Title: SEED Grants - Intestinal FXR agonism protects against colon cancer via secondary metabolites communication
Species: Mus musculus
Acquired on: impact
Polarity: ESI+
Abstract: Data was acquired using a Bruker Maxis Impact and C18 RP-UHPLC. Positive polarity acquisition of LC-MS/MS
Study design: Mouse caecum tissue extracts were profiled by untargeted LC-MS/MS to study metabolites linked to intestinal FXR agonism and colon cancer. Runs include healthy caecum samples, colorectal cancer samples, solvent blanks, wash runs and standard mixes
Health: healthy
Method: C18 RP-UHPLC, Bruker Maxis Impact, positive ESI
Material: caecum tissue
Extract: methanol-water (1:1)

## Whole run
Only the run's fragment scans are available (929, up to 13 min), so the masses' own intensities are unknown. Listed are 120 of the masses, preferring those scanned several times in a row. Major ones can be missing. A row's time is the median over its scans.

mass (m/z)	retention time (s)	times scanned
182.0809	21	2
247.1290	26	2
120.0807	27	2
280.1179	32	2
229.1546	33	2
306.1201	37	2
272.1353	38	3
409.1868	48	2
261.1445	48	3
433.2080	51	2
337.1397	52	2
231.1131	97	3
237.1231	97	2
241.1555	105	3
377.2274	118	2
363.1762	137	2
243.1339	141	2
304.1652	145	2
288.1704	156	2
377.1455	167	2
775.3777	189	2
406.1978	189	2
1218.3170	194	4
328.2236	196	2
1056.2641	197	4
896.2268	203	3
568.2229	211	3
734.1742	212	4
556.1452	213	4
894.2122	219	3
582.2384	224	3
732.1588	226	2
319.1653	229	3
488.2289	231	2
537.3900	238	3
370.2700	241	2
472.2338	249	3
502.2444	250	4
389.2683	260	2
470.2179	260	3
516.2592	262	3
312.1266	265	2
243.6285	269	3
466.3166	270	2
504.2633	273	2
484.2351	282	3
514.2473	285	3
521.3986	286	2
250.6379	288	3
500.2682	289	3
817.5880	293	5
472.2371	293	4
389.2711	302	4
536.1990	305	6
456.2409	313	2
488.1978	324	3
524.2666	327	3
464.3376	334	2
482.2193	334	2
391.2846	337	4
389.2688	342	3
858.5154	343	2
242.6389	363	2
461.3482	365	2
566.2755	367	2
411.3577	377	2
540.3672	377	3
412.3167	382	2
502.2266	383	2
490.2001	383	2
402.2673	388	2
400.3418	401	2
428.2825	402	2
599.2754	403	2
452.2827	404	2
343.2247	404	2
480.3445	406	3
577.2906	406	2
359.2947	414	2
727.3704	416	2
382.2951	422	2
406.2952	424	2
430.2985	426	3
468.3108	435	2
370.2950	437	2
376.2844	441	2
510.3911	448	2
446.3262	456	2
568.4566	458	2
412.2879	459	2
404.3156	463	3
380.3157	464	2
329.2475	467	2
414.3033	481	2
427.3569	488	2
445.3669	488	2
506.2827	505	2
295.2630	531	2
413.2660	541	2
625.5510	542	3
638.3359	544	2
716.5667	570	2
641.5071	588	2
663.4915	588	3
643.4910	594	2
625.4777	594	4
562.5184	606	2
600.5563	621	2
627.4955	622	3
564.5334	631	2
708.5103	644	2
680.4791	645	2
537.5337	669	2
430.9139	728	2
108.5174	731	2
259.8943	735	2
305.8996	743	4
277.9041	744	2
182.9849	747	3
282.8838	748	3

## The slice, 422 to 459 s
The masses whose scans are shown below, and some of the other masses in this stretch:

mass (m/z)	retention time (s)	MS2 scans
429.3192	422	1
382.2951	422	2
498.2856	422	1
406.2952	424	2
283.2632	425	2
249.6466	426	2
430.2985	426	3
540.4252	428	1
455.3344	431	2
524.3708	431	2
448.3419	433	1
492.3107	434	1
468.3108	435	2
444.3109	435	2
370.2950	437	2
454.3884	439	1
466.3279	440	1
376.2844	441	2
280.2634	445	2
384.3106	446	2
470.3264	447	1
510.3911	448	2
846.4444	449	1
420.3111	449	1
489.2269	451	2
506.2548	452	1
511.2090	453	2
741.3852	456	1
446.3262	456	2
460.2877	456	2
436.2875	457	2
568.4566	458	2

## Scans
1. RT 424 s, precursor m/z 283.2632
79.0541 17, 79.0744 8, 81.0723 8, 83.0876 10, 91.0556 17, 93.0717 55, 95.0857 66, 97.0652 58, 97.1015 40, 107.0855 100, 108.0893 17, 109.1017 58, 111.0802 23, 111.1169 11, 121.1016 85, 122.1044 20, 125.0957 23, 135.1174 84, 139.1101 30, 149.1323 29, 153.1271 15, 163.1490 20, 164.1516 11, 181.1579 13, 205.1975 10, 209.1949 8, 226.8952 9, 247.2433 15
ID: Ion C18H35O2+, likely [M+H]+ of C18H34O2; structure open. Estimated probability 0.85.
Peak formulas, by exact mass:
  79.0541: C6H7+
  95.0857: C7H11+ loss of C11H24O2
  97.0652: C6H9O+ loss of C12H26O
  97.1015: C7H13+ loss of C11H22O2
  107.0855: C8H11+
  109.1017: C8H13+ loss of C10H22O2
  111.0802: C7H11O+ loss of C11H24O
  111.1169: C8H15+ loss of C10H20O2
  121.1016: C9H13+
  125.0957: C8H13O+ loss of C10H22O
  135.1174: C10H15+
  149.1323: C11H17+
  153.1271: C10H17O+ loss of C8H18O
  181.1579: C12H21O+ loss of C6H14O

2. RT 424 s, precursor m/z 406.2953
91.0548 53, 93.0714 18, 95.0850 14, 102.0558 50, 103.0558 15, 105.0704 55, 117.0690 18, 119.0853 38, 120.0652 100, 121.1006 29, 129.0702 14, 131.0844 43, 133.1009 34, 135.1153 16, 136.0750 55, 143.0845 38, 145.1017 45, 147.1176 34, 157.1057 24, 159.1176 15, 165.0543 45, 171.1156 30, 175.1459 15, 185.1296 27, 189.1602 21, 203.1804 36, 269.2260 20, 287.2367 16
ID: Tentatively the lipid FA 20:4 amide of threonine (C24H39NO4, [M+H]+). Estimated probability 0.60.
Peak formulas, by exact mass:
  91.0548: C7H7+
  95.0850: C7H11+
  102.0558: C4H8NO2+
  105.0704: C8H9+
  117.0690: C9H9+
  119.0853: C9H11+
  120.0652: C4H10NO3+
  121.1006: C9H13+
  129.0702: C10H9+
  131.0844: C10H11+
  133.1009: C10H13+
  136.0750: C8H10NO+
  143.0845: C11H11+
  145.1017: C11H13+
  147.1176: C11H15+
  159.1176: C12H15+
  165.0543: C9H9O3+
  171.1156: C13H15+
  269.2260: C20H29+ loss of C4H11NO4
  287.2367: C20H31O+ loss of C4H9NO3

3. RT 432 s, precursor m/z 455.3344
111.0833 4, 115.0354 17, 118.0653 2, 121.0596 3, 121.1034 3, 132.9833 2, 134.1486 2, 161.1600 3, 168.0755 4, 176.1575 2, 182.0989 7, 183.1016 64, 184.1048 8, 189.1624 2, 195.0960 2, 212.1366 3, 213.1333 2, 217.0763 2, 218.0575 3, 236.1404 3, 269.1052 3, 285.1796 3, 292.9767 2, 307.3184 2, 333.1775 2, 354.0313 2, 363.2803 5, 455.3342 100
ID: Ion C24H48NaO6+, likely [M+Na]+ of C24H48O6; structure open. Estimated probability 0.91. Class: Fatty Acyls. A better scan would help confirm this.
Peak formulas, by exact mass:
  183.1016: C10H15O3+
  455.3342: C24H48NaO6+ (precursor)

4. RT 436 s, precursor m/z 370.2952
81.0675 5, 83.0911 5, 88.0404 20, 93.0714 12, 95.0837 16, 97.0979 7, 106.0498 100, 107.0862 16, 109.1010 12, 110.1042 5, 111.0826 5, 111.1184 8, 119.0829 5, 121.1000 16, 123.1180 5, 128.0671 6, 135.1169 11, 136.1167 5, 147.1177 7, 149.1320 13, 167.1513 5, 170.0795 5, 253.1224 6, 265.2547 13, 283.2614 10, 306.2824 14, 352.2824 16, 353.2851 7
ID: Ion formula C21H40NO4+; adduct and structure open. A better scan would help confirm this. Estimated probability 0.98.
Peak formulas, by exact mass:
  106.0498: C3H8NO3+
  107.0862: C8H11+
  109.1010: C8H13+
  121.1000: C9H13+
  135.1169: C10H15+
  149.1320: C11H17+

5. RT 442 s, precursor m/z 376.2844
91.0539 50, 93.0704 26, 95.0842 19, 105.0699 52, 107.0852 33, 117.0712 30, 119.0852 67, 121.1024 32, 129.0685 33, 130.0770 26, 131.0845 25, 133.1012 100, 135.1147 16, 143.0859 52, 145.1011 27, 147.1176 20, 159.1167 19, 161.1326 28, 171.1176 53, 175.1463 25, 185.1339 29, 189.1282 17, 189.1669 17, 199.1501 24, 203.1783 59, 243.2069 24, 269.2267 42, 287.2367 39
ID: Tentatively the lipid FA 20:4 amide of alanine (C23H37NO3, [M+H]+). Estimated probability 0.59.
Peak formulas, by exact mass:
  91.0539: C7H7+
  93.0704: C7H9+
  105.0699: C8H9+
  107.0852: C8H11+
  119.0852: C9H11+
  130.0770: C10H10+•
  131.0845: C10H11+
  133.1012: C10H13+
  143.0859: C11H11+
  145.1011: C11H13+
  147.1176: C11H15+
  159.1167: C12H15+
  161.1326: C12H17+
  171.1176: C13H15+
  203.1783: C15H23+ loss of C8H15NO3
  269.2267: C20H29+ loss of C3H9NO3
  287.2367: C20H31O+ loss of C3H7NO2

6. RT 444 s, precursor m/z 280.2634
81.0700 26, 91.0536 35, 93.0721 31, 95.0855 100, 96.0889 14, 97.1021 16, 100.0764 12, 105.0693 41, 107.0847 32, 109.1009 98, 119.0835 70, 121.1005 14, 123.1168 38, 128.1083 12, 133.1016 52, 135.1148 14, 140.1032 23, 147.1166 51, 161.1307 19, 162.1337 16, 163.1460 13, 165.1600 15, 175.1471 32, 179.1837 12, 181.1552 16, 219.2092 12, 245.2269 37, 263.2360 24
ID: Probably FA 18:2 amide, C18H33NO, as [M+H]+. Estimated probability 0.74.
Peak formulas, by exact mass:
  81.0700: C6H9+ loss of C12H25NO
  91.0536: C7H7+
  95.0855: C7H11+ loss of C11H23NO
  100.0764: C5H10NO+ loss of C13H24
  105.0693: C8H9+
  107.0847: C8H11+ loss of C10H23NO
  109.1009: C8H13+ loss of C10H21NO
  121.1005: C9H13+ loss of C9H21NO
  123.1168: C9H15+ loss of C9H19NO
  133.1016: C10H13+
  147.1166: C11H15+
  245.2269: C18H29+ loss of H2O + NH3
  263.2360: C18H31O+ loss of NH3

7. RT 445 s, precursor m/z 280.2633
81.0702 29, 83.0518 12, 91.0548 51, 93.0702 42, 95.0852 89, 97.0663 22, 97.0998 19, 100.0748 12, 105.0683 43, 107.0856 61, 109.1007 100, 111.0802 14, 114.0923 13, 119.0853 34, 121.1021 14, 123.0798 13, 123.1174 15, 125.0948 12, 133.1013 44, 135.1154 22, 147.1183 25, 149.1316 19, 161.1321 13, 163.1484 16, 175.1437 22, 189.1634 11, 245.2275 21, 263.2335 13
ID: Probably FA 18:2 amide, C18H33NO, as [M+H]+. Estimated probability 0.75.
Peak formulas, by exact mass:
  81.0702: C6H9+ loss of C12H25NO
  91.0548: C7H7+
  93.0702: C7H9+ loss of C11H25NO
  95.0852: C7H11+ loss of C11H23NO
  100.0748: C5H10NO+ loss of C13H24
  107.0856: C8H11+ loss of C10H23NO
  109.1007: C8H13+ loss of C10H21NO
  111.0802: C7H11O+ loss of C11H23N
  119.0853: C9H11+
  123.0798: C8H11O+ loss of C10H23N
  123.1174: C9H15+ loss of C9H19NO
  133.1013: C10H13+
  149.1316: C11H17+ loss of C7H17NO
  163.1484: C12H19+ loss of C6H15NO

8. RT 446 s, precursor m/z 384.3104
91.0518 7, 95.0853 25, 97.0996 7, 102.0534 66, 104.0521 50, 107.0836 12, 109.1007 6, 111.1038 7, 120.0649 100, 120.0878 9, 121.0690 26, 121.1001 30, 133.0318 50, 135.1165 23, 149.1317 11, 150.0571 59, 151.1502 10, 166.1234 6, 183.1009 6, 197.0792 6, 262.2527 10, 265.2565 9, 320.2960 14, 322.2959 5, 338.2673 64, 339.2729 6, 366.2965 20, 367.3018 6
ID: Ion formula C22H42NO4+; adduct and structure open. A better scan would help confirm this.

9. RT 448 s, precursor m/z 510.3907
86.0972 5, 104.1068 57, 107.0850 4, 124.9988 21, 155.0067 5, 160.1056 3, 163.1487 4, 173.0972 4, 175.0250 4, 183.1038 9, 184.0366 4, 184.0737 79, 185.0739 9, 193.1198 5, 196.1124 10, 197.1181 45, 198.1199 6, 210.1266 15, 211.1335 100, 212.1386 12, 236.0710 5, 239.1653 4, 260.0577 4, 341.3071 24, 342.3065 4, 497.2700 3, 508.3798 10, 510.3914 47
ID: Tentatively the lipid LPC O-18:0 (C26H56NO6P, [M+H]+). Estimated probability 0.54.
Peak formulas, by exact mass:
  86.0972: C5H12N+
  104.1068: C5H14NO+
  124.9988: C2H6O4P+
  163.1487: C12H19+
  184.0366: C4H11NO5P+
  184.0737: C5H15NO4P+
  211.1335: C12H19O3+
  341.3071: C24H39N+•
  510.3914: C26H57NO6P+ (precursor)

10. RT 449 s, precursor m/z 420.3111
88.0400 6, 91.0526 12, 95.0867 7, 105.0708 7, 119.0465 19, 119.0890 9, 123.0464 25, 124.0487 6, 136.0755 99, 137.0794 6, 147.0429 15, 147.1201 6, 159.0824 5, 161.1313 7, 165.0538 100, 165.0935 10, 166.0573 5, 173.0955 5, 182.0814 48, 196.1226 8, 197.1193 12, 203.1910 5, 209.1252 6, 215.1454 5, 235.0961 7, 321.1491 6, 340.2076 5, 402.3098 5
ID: Likely Tyr-C16:0, CCCCCCCCCCCCCCCC(=O)NC(Cc1ccc(O)cc1)C(=O)O or a close isomer (C25H41NO4, [M+H]+). A better scan would help confirm this. Estimated probability 0.71.
Ranked candidates for C25H41NO4 [M+H]+:
  Tyr-C16:0, CCCCCCCCCCCCCCCC(=O)NC(Cc1ccc(O)cc1)C(=O)O, p=33%
  other, p=67%
Peak formulas, by exact mass:
  88.0400: C3H6NO2+
  136.0755: C8H10NO+
  161.1313: C12H17+
  165.0538: C9H9O3+
  173.0955: C12H13O+
  182.0814: C9H12NO3+
  197.1193: C14H15N+•
  235.0961: C13H15O4+ loss of C12H27N

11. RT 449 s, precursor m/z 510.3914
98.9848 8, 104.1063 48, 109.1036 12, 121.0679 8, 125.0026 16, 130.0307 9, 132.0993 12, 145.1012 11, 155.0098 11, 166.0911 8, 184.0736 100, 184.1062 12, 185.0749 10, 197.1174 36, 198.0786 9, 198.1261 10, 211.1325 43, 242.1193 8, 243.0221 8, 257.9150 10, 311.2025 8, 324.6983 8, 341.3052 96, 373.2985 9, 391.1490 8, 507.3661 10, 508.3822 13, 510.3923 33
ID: Ion C26H57NO6P+, likely [M+H]+ of C26H56NO6P; structure open. Estimated probability 0.98. Class: Glycerophospholipids.
Peak formulas, by exact mass:
  98.9848: H4O4P+
  104.1063: C5H14NO+
  145.1012: C11H13+
  155.0098: C3H8O5P+
  184.0736: C5H15NO4P+
  197.1174: C11H17O3+
  198.1261: C7H21NO3P+
  211.1325: C12H19O3+
  341.3052: C21H41O3+
  510.3923: C26H57NO6P+ (precursor)

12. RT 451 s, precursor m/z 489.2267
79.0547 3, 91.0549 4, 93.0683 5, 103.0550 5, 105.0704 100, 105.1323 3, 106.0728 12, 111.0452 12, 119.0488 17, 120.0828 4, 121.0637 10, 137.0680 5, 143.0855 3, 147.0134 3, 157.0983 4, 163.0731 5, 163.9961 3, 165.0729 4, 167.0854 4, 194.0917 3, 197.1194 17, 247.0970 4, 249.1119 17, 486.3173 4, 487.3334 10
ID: Ion formula probably C30H33O6+. Another ion of the same compound would help confirm this. Estimated probability 0.81.
Peak formulas, by exact mass:
  91.0549: C7H7+
  103.0550: C8H7+
  105.0704: C8H9+
  119.0488: C8H7O+
  121.0637: C8H9O+
  249.1119: C14H17O4+

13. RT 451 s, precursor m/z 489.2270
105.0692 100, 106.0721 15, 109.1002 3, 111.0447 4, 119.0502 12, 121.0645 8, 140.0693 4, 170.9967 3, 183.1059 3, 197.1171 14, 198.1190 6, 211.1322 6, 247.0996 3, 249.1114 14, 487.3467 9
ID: Ion formula probably C30H33O6+. Another ion of the same compound would help confirm this. Estimated probability 0.82.
Peak formulas, by exact mass:
  105.0692: C8H9+
  111.0447: C6H7O2+
  121.0645: C8H9O+
  197.1171: C11H17O3+
  211.1322: C12H19O3+
  249.1114: C14H17O4+

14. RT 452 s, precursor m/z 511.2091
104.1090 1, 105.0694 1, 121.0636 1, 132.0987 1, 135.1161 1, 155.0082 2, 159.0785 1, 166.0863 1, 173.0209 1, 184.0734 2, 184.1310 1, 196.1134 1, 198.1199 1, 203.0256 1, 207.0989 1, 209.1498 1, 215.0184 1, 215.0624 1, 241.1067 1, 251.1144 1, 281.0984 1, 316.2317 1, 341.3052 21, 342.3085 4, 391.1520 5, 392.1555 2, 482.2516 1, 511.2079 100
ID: Ion formula probably C30H32NaO6+. Another ion of the same compound would help confirm this.

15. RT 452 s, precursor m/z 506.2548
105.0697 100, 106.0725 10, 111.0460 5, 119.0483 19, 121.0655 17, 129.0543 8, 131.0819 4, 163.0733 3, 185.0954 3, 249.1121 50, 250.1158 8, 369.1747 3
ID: Tentatively Cc1ccc(C2OCC(C3OC(c4ccc(C)cc4)OC4COC(c5ccc(C)cc5)OC43)O2)cc1 or a related isomer (C30H32O6, [M+NH4]+). Estimated probability 0.51.
Ranked candidates for C30H32O6 [M+NH4]+:
  Cc1ccc(C2OCC(C3OC(c4ccc(C)cc4)OC4COC(c5ccc(C)cc5)OC43)O2)cc1, p=19%
  other, p=81%
Peak formulas, by exact mass:
  105.0697: C8H9+
  119.0483: C8H7O+
  121.0655: C8H9O+
  129.0543: C6H9O3+
  249.1121: C14H17O4+

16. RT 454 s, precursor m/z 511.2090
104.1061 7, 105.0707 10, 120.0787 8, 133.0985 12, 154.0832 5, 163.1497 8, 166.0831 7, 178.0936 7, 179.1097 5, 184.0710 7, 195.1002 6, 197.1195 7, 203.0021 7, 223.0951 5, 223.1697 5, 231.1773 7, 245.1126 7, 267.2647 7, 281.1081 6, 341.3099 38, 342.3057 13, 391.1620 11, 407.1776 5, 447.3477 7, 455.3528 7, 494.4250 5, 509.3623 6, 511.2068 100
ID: Appears at about the same time as scan 15, and the two masses fit one molecule, C30H32O6, as [M+NH4]+ there and [M+Na]+ here. That would make the ion C30H32NaO6+.

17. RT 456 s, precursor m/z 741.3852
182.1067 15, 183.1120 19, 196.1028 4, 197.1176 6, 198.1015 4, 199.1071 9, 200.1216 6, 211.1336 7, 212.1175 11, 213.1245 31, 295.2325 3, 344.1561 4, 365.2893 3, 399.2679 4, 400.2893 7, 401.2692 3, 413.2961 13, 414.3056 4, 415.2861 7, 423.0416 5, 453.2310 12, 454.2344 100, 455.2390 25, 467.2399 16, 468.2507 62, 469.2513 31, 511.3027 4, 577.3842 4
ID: Ranked ion formulas (unconfirmed): C33H63N2O12P2+ 0.10.

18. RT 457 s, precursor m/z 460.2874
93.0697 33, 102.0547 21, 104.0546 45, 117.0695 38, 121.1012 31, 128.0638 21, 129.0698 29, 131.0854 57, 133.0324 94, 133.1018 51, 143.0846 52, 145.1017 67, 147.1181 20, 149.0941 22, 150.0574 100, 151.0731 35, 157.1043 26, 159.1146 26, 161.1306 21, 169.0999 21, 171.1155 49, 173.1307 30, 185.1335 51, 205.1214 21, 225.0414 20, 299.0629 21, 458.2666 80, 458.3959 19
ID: Tentatively the lipid FA 22:6 amide of methionine (C27H41NO3S, [M+H]+). Estimated probability 0.83.
Peak formulas, by exact mass:
  93.0697: C7H9+
  102.0547: C4H8NO2+
  117.0695: C9H9+
  121.1012: C9H13+
  129.0698: C10H9+
  131.0854: C10H11+
  133.0324: C5H9O2S+
  133.1018: C10H13+
  143.0846: C11H11+
  145.1017: C11H13+
  150.0574: C5H12NO2S+
  157.1043: C9H17S+
  205.1214: C13H17O2+

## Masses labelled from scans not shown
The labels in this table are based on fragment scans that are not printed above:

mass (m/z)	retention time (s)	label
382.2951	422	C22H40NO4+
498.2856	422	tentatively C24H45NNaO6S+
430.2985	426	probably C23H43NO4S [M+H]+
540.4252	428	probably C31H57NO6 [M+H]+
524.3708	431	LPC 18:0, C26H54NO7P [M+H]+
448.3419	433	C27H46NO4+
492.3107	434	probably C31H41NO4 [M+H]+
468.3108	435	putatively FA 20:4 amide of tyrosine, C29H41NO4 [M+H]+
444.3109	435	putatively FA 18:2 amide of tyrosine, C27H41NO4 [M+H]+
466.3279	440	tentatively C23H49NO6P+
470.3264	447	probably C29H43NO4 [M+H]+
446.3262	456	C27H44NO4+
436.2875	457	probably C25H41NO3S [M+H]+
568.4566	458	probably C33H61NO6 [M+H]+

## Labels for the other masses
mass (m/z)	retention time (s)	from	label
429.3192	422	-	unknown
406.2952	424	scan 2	tentatively FA 20:4 amide of threonine, C24H39NO4 [M+H]+
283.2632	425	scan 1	probably C18H34O2 [M+H]+
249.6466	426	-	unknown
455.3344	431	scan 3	probably C24H48O6 [M+Na]+
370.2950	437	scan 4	probably C21H40NO4+
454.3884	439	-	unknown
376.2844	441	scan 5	tentatively FA 20:4 amide of alanine, C23H37NO3 [M+H]+
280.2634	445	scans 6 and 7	likely FA 18:2 amide, C18H33NO [M+H]+
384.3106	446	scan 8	probably C22H42NO4+
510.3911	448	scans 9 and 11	tentatively LPC O-18:0, C26H56NO6P [M+H]+
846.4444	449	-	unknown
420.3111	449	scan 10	likely Tyr-C16:0 or an isomer, C25H41NO4 [M+H]+
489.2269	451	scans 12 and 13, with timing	probably [M+H]+ of the molecule that gives 506.2548 (C30H32O6), usually a lab contaminant
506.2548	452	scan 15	tentatively Cc1ccc(C2OCC(C3OC(c4ccc(C)cc4)OC4COC(c5ccc(C)cc5)OC43)O2)cc1 or an isomer, C30H32O6 [M+NH4]+, usually a lab contaminant
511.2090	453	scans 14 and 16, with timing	probably [M+Na]+ of the molecule that gives 506.2548 (C30H32O6), usually a lab contaminant
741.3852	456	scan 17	unknown
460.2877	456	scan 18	tentatively FA 22:6 amide of methionine, C27H41NO3S [M+H]+

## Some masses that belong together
- At 452 s, 3 masses probably come from one molecule, tentatively Cc1ccc(C2OCC(C3OC(c4ccc(C)cc4)OC4COC(c5ccc(C)cc5)OC43)O2)cc1 or an isomer (C30H32O6), usually a lab contaminant: 506.2548 [M+NH4]+, 489.2269 [M+H]+ and 511.2090 [M+Na]+.